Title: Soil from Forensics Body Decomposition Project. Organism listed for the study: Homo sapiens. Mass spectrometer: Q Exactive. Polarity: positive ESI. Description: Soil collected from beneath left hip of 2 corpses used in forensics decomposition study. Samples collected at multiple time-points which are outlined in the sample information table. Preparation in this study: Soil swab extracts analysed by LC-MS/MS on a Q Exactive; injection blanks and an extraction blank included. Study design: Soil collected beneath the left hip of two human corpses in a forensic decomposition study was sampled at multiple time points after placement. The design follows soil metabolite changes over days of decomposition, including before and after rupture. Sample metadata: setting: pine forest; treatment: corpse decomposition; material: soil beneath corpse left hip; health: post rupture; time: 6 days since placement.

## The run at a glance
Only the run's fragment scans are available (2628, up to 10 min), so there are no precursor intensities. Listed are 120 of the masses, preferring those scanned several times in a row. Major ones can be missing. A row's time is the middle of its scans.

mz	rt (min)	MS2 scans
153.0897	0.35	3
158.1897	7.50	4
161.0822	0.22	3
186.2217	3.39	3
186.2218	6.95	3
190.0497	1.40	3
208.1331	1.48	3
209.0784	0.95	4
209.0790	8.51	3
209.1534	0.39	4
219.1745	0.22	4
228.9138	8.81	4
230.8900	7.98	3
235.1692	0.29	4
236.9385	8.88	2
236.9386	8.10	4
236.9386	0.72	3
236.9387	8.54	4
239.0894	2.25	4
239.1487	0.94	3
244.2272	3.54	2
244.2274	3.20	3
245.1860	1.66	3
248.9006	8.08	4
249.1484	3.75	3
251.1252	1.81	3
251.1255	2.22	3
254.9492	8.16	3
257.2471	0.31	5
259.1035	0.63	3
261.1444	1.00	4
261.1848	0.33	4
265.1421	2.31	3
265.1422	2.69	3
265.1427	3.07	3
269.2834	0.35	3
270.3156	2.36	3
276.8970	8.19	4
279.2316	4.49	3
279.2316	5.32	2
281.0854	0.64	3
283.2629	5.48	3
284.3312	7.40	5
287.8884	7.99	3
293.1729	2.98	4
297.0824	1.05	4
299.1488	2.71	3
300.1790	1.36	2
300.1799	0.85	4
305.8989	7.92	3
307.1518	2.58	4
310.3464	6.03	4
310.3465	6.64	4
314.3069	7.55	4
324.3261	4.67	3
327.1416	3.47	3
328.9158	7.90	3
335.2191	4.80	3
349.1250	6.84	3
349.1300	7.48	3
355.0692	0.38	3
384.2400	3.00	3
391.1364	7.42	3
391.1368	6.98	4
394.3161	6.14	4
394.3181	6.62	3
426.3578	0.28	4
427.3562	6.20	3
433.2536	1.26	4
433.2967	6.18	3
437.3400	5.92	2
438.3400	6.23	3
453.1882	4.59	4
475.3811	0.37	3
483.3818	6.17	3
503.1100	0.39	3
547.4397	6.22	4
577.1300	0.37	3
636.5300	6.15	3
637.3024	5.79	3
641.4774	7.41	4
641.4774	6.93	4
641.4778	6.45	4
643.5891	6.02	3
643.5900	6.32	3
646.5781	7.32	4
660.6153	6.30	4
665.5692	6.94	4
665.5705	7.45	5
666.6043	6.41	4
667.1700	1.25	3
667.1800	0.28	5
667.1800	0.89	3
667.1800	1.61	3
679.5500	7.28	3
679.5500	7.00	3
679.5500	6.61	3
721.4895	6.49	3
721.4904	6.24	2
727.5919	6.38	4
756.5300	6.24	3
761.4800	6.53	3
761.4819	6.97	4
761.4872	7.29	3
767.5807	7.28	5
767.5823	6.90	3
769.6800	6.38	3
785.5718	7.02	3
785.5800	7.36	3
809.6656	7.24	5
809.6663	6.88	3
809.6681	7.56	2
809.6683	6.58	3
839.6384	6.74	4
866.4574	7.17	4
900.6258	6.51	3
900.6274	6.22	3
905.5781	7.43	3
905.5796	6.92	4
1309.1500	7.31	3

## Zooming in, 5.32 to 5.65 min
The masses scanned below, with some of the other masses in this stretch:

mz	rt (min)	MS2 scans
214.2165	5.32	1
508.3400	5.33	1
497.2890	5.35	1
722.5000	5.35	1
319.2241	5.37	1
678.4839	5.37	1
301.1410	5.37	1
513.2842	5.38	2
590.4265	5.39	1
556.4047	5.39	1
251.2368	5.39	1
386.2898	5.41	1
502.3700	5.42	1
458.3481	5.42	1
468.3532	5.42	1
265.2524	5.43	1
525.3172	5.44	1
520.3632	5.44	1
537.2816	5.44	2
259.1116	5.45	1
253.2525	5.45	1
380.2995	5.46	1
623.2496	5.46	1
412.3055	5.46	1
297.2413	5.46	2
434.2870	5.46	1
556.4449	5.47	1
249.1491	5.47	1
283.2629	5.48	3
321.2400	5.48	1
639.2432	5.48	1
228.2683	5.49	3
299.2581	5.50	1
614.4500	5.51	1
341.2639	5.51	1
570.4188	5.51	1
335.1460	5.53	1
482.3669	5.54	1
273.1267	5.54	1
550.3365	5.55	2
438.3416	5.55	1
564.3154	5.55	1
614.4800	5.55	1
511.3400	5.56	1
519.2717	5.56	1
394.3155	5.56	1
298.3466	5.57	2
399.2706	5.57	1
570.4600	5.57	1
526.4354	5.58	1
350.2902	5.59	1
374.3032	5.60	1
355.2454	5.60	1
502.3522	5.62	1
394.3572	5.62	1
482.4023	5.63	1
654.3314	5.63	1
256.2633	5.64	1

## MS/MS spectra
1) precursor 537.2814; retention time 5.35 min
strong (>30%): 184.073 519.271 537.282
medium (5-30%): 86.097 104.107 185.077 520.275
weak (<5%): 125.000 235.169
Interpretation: Mass differences fit H2O to 519.271. By mass alone: 104.107 C5H14NO+, 86.097 C5H12N+. Commonly read as 104.107 (choline), though other structures fit. No formula scored well. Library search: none.

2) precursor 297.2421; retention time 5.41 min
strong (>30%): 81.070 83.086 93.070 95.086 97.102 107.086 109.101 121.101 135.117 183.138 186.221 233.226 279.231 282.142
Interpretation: Ion formula C18H33O3+; adduct and structure open. Confidence 1.00.
Annotated peaks:
  279.231 C18H31O2+ (H2O lost)
  233.226 C17H29+ (CH2O2 + H2O lost)
  183.138 C11H19O2+
  135.117 C10H15+
  121.101 C9H13+
  109.101 C8H13+
  107.086 C8H11+
  97.102 C7H13+
  95.086 C7H11+
  93.070 C7H9+
  83.086 C6H11+
  81.070 C6H9+

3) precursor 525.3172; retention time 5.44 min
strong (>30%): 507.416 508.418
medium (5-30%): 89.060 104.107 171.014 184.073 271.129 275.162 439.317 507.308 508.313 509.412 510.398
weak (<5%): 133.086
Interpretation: Mass differences fit H2O to 507.308. By mass alone: 104.107 C5H14NO+, 89.060 C4H9O2+. No formula scored well. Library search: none.

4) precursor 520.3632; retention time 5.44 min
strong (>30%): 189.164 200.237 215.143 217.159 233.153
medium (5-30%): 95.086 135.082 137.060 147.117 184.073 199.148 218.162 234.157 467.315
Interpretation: Ion formula probably C30H50NO6+. Confidence 0.62.
Annotated peaks:
  467.315 C30H43O4+ (2 H2O + NH3 lost)
  233.153 C15H21O2+
  217.159 C15H21O+
  215.143 C15H19O+
  200.237 C13H30N+
  199.148 C15H19+
  189.164 C14H21+
  147.117 C11H15+
  137.060 C8H9O2+
  95.086 C7H11+

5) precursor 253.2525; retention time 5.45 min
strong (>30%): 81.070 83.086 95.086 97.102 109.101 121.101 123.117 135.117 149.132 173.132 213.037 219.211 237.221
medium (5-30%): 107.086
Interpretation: Ion formula C17H33O+; adduct and structure open. Confidence 1.00.
Chance of each structure:
  Methyl hexadecanoate, CCCCCCCCCCCCCCCC(=O)OC as [M+H-H2O]+, p=6%
  FA 17:0, CCCCCCCCCCCCCCCCC(=O)O as [M+H-H2O]+, p=6%
  heptadec-10-en-2-one, CCCCCCC=CCCCCCCCC(C)=O as [M+H]+, p=5%
  4-hydroxyheptadecan-6-one, CCCCCCCCCCCC(=O)CC(O)CCC as [M+H-H2O]+, p=4%
  something else, p=79%
Annotated peaks:
  237.221 C16H29O+ (CH4 lost)
  219.211 C16H27+
  135.117 C10H15+
  123.117 C9H15+
  121.101 C9H13+
  109.101 C8H13+
  107.086 C8H11+
  97.102 C7H13+
  95.086 C7H11+
  83.086 C6H11+
  81.070 C6H9+

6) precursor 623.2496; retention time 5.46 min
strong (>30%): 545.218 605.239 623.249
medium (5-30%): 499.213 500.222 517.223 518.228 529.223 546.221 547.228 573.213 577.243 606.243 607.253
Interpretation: Likely formula C35H34N4O7 ([M+H]+, ion C35H35N4O7+). Confidence 0.95. Likely class: Tetrapyrroles and derivatives.
Annotated peaks:
  623.249 C35H35N4O7+ precursor
  605.239 C35H33N4O6+ (H2O lost)
  577.243 C34H33N4O5+ (CH2O2 lost)
  573.213 C34H29N4O5+
  545.218 C33H29N4O4+ (C2H6O3 lost)

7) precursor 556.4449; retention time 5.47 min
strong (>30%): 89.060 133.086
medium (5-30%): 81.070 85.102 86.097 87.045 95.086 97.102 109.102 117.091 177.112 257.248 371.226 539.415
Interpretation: [M+NH4]+ of C28H58O9; a weak lead is Octaethylene glycol monododecyl ether, CCCCCCCCCCCCOCCOCCOCCOCCOCCOCCOCCOCCO or something close to it. Confidence 0.56. Likely class: Organooxygen compounds.
Annotated peaks:
  539.415 C28H59O9+ (NH3 lost)
  371.226 C16H35O9+
  257.248 C16H33O2+
  177.112 C8H17O4+
  133.086 C6H13O3+
  117.091 C6H13O2+
  109.102 C8H13+
  97.102 C7H13+
  95.086 C7H11+
  89.060 C4H9O2+
  87.045 C4H7O2+
  85.102 C6H13+
  81.070 C6H9+

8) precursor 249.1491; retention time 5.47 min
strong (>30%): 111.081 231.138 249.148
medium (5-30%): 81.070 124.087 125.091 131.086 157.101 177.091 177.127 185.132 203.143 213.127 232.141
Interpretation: Likely formula C15H20O3 ([M+H]+, ion C15H21O3+). Confidence 0.96. Likely class: Prenol lipids.
Chance of each structure for C15H20O3 [M+H]+:
  Pterodonoic acid, C=C(C(=O)O)C1CCC2(C)CCC(=O)C(C)=C2C1, p=22%
  Rupestonic acid, C=C(C(=O)O)C1CCC(C)C2CC(=O)C(C)=C2C1, p=14%
  2-oxoeremophila-1(10),11(13)-dien-12-oic acid, C=C(C(=O)O)C1CCC2=CC(=O)CC(C)C2(C)C1, p=3%
  something else, p=61%
Annotated peaks:
  249.148 C15H21O3+ precursor
  231.138 C15H19O2+ (H2O lost)
  213.127 C15H17O+ (2 H2O lost)
  203.143 C14H19O+ (CH2O2 lost)
  185.132 C14H17+ (CH2O2 + H2O lost)
  177.127 C12H17O+ (C3H4O2 lost)
  177.091 C11H13O2+ (C4H8O lost)
  157.101 C12H13+ (C3H8O3 lost)
  131.086 C10H11+
  111.081 C7H11O+
  81.070 C6H9+

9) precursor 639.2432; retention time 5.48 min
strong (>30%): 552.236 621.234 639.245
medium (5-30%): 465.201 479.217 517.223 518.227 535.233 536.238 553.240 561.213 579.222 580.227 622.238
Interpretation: Likely formula C35H34N4O8 ([M+H]+, ion C35H35N4O8+). Confidence 0.92. Likely class: Tetrapyrroles and derivatives.
Annotated peaks:
  639.245 C35H35N4O8+ precursor
  621.234 C35H33N4O7+ (H2O lost)
  579.222 C33H31N4O6+ (C2H4O2 lost)
  561.213 C33H29N4O5+ (C2H6O3 lost)

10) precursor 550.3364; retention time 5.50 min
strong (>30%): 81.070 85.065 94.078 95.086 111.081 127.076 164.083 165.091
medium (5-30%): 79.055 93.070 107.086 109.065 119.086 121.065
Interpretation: Ion formula probably C30H48NO8+. Confidence 0.53.
Annotated peaks:
  165.091 C10H13O2+
  164.083 C10H12O2+•
  127.076 C7H11O2+
  121.065 C8H9O+
  119.086 C9H11+
  111.081 C7H11O+
  109.065 C7H9O+
  107.086 C8H11+
  95.086 C7H11+
  93.070 C7H9+
  85.065 C5H9O+
  81.070 C6H9+
  79.055 C6H7+

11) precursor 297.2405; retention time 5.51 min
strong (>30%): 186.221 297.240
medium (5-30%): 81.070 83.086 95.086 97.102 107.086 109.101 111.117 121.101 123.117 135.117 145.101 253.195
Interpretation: By mass alone: 135.117 C10H15+, 121.101 C9H13+, 97.102 C7H13+, 95.086 C7H11+, 83.086 C6H11+, 81.070 C6H9+. No formula scored well. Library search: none.

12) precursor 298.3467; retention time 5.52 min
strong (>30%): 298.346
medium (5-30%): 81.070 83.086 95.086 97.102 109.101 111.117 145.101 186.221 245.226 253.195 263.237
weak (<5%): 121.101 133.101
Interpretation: Ion formula C20H44N+; adduct and structure open. A better scan would help confirm this.

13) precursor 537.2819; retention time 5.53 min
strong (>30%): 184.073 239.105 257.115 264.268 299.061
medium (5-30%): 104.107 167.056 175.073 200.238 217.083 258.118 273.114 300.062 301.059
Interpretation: By mass alone: 104.107 C5H14NO+. Commonly read as 104.107 (choline), though other structures fit. No formula scored well. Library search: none.

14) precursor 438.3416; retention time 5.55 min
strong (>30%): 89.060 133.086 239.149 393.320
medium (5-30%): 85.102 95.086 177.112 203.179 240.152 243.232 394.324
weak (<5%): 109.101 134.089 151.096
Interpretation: Mass differences fit CH3NO to 393.320. Tentative formulas, best first: C22H48NO7+ 0.64. The first would be C22H44O7 as [M+NH4]+. If C22H48NO7+: assigned ions: 393.320 C21H45O6+, 243.232 C15H31O2+, 239.149 C10H23O6+, 203.179 C15H23+, 177.112 C8H17O4+, 151.096 C6H15O4+, 133.086 C6H13O3+, 109.101 C8H13+, 95.086 C7H11+, 89.060 C4H9O2+, 85.102 C6H13+. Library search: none.

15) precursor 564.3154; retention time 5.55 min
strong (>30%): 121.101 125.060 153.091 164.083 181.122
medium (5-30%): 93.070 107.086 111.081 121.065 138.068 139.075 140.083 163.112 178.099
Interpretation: By mass alone: 121.101 C9H13+, 111.081 C7H11O+, 107.086 C8H11+, 93.070 C7H9+. Tentative formulas, best first: C30H46NO9+ 0.46; C28H47NNaO9+ 0.09. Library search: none.

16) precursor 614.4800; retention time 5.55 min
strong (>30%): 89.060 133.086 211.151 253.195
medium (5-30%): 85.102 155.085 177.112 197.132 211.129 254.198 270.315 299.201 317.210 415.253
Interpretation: By mass alone: 155.085 C12H11+, 89.060 C4H9O2+, 85.102 C6H13+. Commonly read as 89.060 (polyethylene glycol unit), though other structures fit. No formula scored well. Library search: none.

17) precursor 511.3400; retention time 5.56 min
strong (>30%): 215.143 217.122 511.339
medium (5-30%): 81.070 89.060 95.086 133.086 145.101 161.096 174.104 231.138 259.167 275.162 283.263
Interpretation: By mass alone: 145.101 C11H13+, 95.086 C7H11+, 89.060 C4H9O2+, 81.070 C6H9+. Commonly read as 89.060 (polyethylene glycol unit), though other structures fit. No formula scored well. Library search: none.

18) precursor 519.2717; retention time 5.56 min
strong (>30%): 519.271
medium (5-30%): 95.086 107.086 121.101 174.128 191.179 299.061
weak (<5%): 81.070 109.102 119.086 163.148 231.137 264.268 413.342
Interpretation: Ion formula probably C30H40NaO6+. Confidence 0.56.
Annotated peaks:
  519.271 C30H40NaO6+ precursor
  231.137 C15H19O2+
  191.179 C14H23+
  163.148 C12H19+
  121.101 C9H13+
  119.086 C9H11+
  109.102 C8H13+
  107.086 C8H11+
  95.086 C7H11+
  81.070 C6H9+

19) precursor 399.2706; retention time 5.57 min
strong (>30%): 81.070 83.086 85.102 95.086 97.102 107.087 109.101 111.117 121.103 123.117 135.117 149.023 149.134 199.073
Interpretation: By mass alone: 135.117 C10H15+, 123.117 C9H15+, 111.117 C8H15+, 109.101 C8H13+, 97.102 C7H13+, 95.086 C7H11+, 85.102 C6H13+, 83.086 C6H11+, 81.070 C6H9+. No formula scored well. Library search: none.

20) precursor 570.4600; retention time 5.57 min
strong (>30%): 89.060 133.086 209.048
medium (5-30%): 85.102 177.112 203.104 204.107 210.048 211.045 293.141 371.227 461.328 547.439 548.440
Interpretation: Likely formula C29H60O9 ([M+NH4]+, ion C29H64NO9+). A better scan would help confirm this. Confidence 0.76.
Chance of each structure for C29H60O9 [M+NH4]+:
  CCCCCCCCCCCC(C)OCCOCCOCCOCCOCCOCCOCCOCCO, p=19%
  CCCCCCCCCCCCCOCCOCCOCCOCCOCCOCCOCCOCCO, p=10%
  CCCCCCCCCCC(CC)OCCOCCOCCOCCOCCOCCOCCOCCO (in silico), p=3%
  something else, p=68%
Annotated peaks:
  371.227 C16H35O9+
  211.045 C6H11O8+
  177.112 C8H17O4+
  133.086 C6H13O3+
  89.060 C4H9O2+
  85.102 C6H13+

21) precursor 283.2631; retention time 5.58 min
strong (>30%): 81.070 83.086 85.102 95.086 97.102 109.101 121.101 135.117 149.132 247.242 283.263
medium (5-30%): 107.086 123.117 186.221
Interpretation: Level 3: C18H34O2 | [M+H]+ | FA 18:1 or isomer. Compound class: fatty acid.
Annotated peaks:
  283.263 C18H35O2+ precursor
  247.242 C18H31+ (2 H2O lost)
  149.132 C11H17+
  135.117 C10H15+
  123.117 C9H15+
  121.101 C9H13+
  109.101 C8H13+
  107.086 C8H11+
  97.102 C7H13+
  95.086 C7H11+
  85.102 C6H13+
  83.086 C6H11+
  81.070 C6H9+

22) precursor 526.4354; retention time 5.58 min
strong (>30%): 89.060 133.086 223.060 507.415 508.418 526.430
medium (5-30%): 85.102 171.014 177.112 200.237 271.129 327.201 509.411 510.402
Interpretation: Mass differences fit NH3 to 509.411. By mass alone: 89.060 C4H9O2+, 85.102 C6H13+. Commonly read as 89.060 (polyethylene glycol unit), though other structures fit. No formula scored well. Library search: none.

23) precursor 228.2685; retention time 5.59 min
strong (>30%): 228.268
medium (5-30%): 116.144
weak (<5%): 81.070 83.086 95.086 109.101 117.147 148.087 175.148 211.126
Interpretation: Ion formula C15H34N+; adduct and structure open. Confidence 0.98. Likely class: Organonitrogen compounds.
Annotated peaks:
  228.268 C15H34N+ precursor
  116.144 C7H18N+
  83.086 C6H11+

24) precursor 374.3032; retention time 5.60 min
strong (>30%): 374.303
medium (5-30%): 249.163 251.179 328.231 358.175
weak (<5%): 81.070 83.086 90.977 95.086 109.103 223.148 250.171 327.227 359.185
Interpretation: Ion formula C22H41NNaO2+; adduct and structure open. This ion alone may not settle the call.

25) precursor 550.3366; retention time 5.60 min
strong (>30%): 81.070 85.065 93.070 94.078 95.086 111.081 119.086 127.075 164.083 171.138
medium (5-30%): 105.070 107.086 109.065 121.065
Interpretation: Ion formula probably C30H48NO8+. Confidence 0.53.
Annotated peaks:
  171.138 C10H19O2+
  164.083 C10H12O2+•
  127.075 C7H11O2+
  121.065 C8H9O+
  119.086 C9H11+
  111.081 C7H11O+
  109.065 C7H9O+
  107.086 C8H11+
  105.070 C8H9+
  95.086 C7H11+
  93.070 C7H9+
  85.065 C5H9O+
  81.070 C6H9+

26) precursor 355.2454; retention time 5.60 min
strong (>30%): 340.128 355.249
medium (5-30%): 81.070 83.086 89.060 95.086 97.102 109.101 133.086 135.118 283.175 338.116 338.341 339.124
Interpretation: Ion formula C18H36NaO5+; adduct and structure open. This ion alone may not settle the call.

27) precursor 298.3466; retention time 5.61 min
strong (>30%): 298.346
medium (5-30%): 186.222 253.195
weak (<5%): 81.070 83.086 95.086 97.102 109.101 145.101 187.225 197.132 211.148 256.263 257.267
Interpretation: Ion formula C20H44N+; adduct and structure open.

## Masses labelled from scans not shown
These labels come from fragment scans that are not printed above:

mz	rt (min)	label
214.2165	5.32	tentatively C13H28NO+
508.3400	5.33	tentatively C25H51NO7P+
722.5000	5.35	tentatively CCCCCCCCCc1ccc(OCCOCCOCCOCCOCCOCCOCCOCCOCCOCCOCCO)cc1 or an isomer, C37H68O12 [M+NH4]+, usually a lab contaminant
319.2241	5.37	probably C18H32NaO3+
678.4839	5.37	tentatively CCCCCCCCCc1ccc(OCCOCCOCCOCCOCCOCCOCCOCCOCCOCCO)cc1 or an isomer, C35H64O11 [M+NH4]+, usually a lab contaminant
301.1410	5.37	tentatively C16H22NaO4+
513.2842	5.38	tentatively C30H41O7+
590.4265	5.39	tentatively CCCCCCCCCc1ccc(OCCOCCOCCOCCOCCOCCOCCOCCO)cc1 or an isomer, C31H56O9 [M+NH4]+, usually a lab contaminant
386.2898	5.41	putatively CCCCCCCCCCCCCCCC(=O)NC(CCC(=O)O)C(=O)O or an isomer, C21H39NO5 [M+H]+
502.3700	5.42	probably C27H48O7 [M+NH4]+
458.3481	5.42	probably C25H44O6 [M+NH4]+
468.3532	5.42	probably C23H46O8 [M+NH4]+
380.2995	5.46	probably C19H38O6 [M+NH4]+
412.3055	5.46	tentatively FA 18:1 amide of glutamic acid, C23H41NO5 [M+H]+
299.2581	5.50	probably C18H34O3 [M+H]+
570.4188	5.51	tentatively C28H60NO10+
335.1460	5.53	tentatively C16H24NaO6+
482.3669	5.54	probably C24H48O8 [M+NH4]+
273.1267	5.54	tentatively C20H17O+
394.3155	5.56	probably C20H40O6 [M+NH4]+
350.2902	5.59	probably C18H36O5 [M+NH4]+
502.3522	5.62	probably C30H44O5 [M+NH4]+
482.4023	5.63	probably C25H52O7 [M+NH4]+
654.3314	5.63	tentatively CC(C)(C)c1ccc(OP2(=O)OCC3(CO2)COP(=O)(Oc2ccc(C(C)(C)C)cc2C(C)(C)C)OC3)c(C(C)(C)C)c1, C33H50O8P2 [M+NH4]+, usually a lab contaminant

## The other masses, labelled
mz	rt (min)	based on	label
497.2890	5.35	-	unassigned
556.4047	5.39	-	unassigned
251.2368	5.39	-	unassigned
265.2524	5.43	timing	probably [M+H-H2O]+ of the molecule that gives 283.2629 (tentatively FA 18:1 or an isomer)
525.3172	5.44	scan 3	unassigned
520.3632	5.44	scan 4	tentatively C30H50NO6+
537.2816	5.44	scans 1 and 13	unassigned
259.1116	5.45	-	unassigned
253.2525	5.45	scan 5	C17H33O+
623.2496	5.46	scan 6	probably C35H34N4O7 [M+H]+
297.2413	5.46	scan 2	C18H33O3+
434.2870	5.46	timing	probably [M+Na]+ of the molecule that gives 412.3055 (tentatively FA 18:1 amide of glutamic acid)
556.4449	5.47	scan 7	tentatively Octaethylene glycol monododecyl ether or an isomer, C28H58O9 [M+NH4]+, usually a lab contaminant
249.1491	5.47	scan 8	probably C15H20O3 [M+H]+
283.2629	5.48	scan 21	tentatively FA 18:1 or an isomer, C18H34O2 [M+H]+
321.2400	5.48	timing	probably [M+Na]+ of the molecule that gives 299.2581 (C18H34O3)
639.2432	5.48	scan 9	probably C35H34N4O8 [M+H]+
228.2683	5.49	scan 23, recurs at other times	C15H34N+ (perhaps background, or a peak's tail)
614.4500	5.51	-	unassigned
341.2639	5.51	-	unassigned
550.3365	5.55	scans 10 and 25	tentatively C30H48NO8+
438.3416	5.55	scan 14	unassigned
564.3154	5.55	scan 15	unassigned
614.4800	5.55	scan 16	unassigned
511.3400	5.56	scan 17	unassigned
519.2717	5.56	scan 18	tentatively C30H40NaO6+
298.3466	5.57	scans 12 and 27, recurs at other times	probably C20H44N+ (perhaps background, or a peak's tail)
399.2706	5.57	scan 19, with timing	probably [M+Na]+ of the molecule that gives 394.3155 (C20H40O6)
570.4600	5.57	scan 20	probably C29H60O9 [M+NH4]+
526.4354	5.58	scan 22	unassigned
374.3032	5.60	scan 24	probably C22H41NNaO2+
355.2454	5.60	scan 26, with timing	probably [M+Na]+ of the molecule that gives 350.2902 (C18H36O5)
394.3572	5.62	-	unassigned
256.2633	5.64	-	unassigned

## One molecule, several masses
- At 5.46 min, 2 masses probably come from one molecule, tentatively FA 18:1 amide of glutamic acid (C23H41NO5): 412.3055 [M+H]+ and 434.2870 [M+Na]+.
- At 5.48 min, 2 masses probably come from one molecule, tentatively FA 18:1 or an isomer (C18H34O2): 283.2629 [M+H]+ and 265.2524 [M+H-H2O]+.
- At 5.50 min, 2 masses probably come from one molecule, C18H34O3: 299.2581 [M+H]+ and 321.2400 [M+Na]+.
- At 5.56 min, 2 masses probably come from one molecule, C20H40O6: 394.3155 [M+NH4]+ and 399.2706 [M+Na]+.
- At 5.59 min, 2 masses probably come from one molecule, C18H36O5: 350.2902 [M+NH4]+ and 355.2454 [M+Na]+.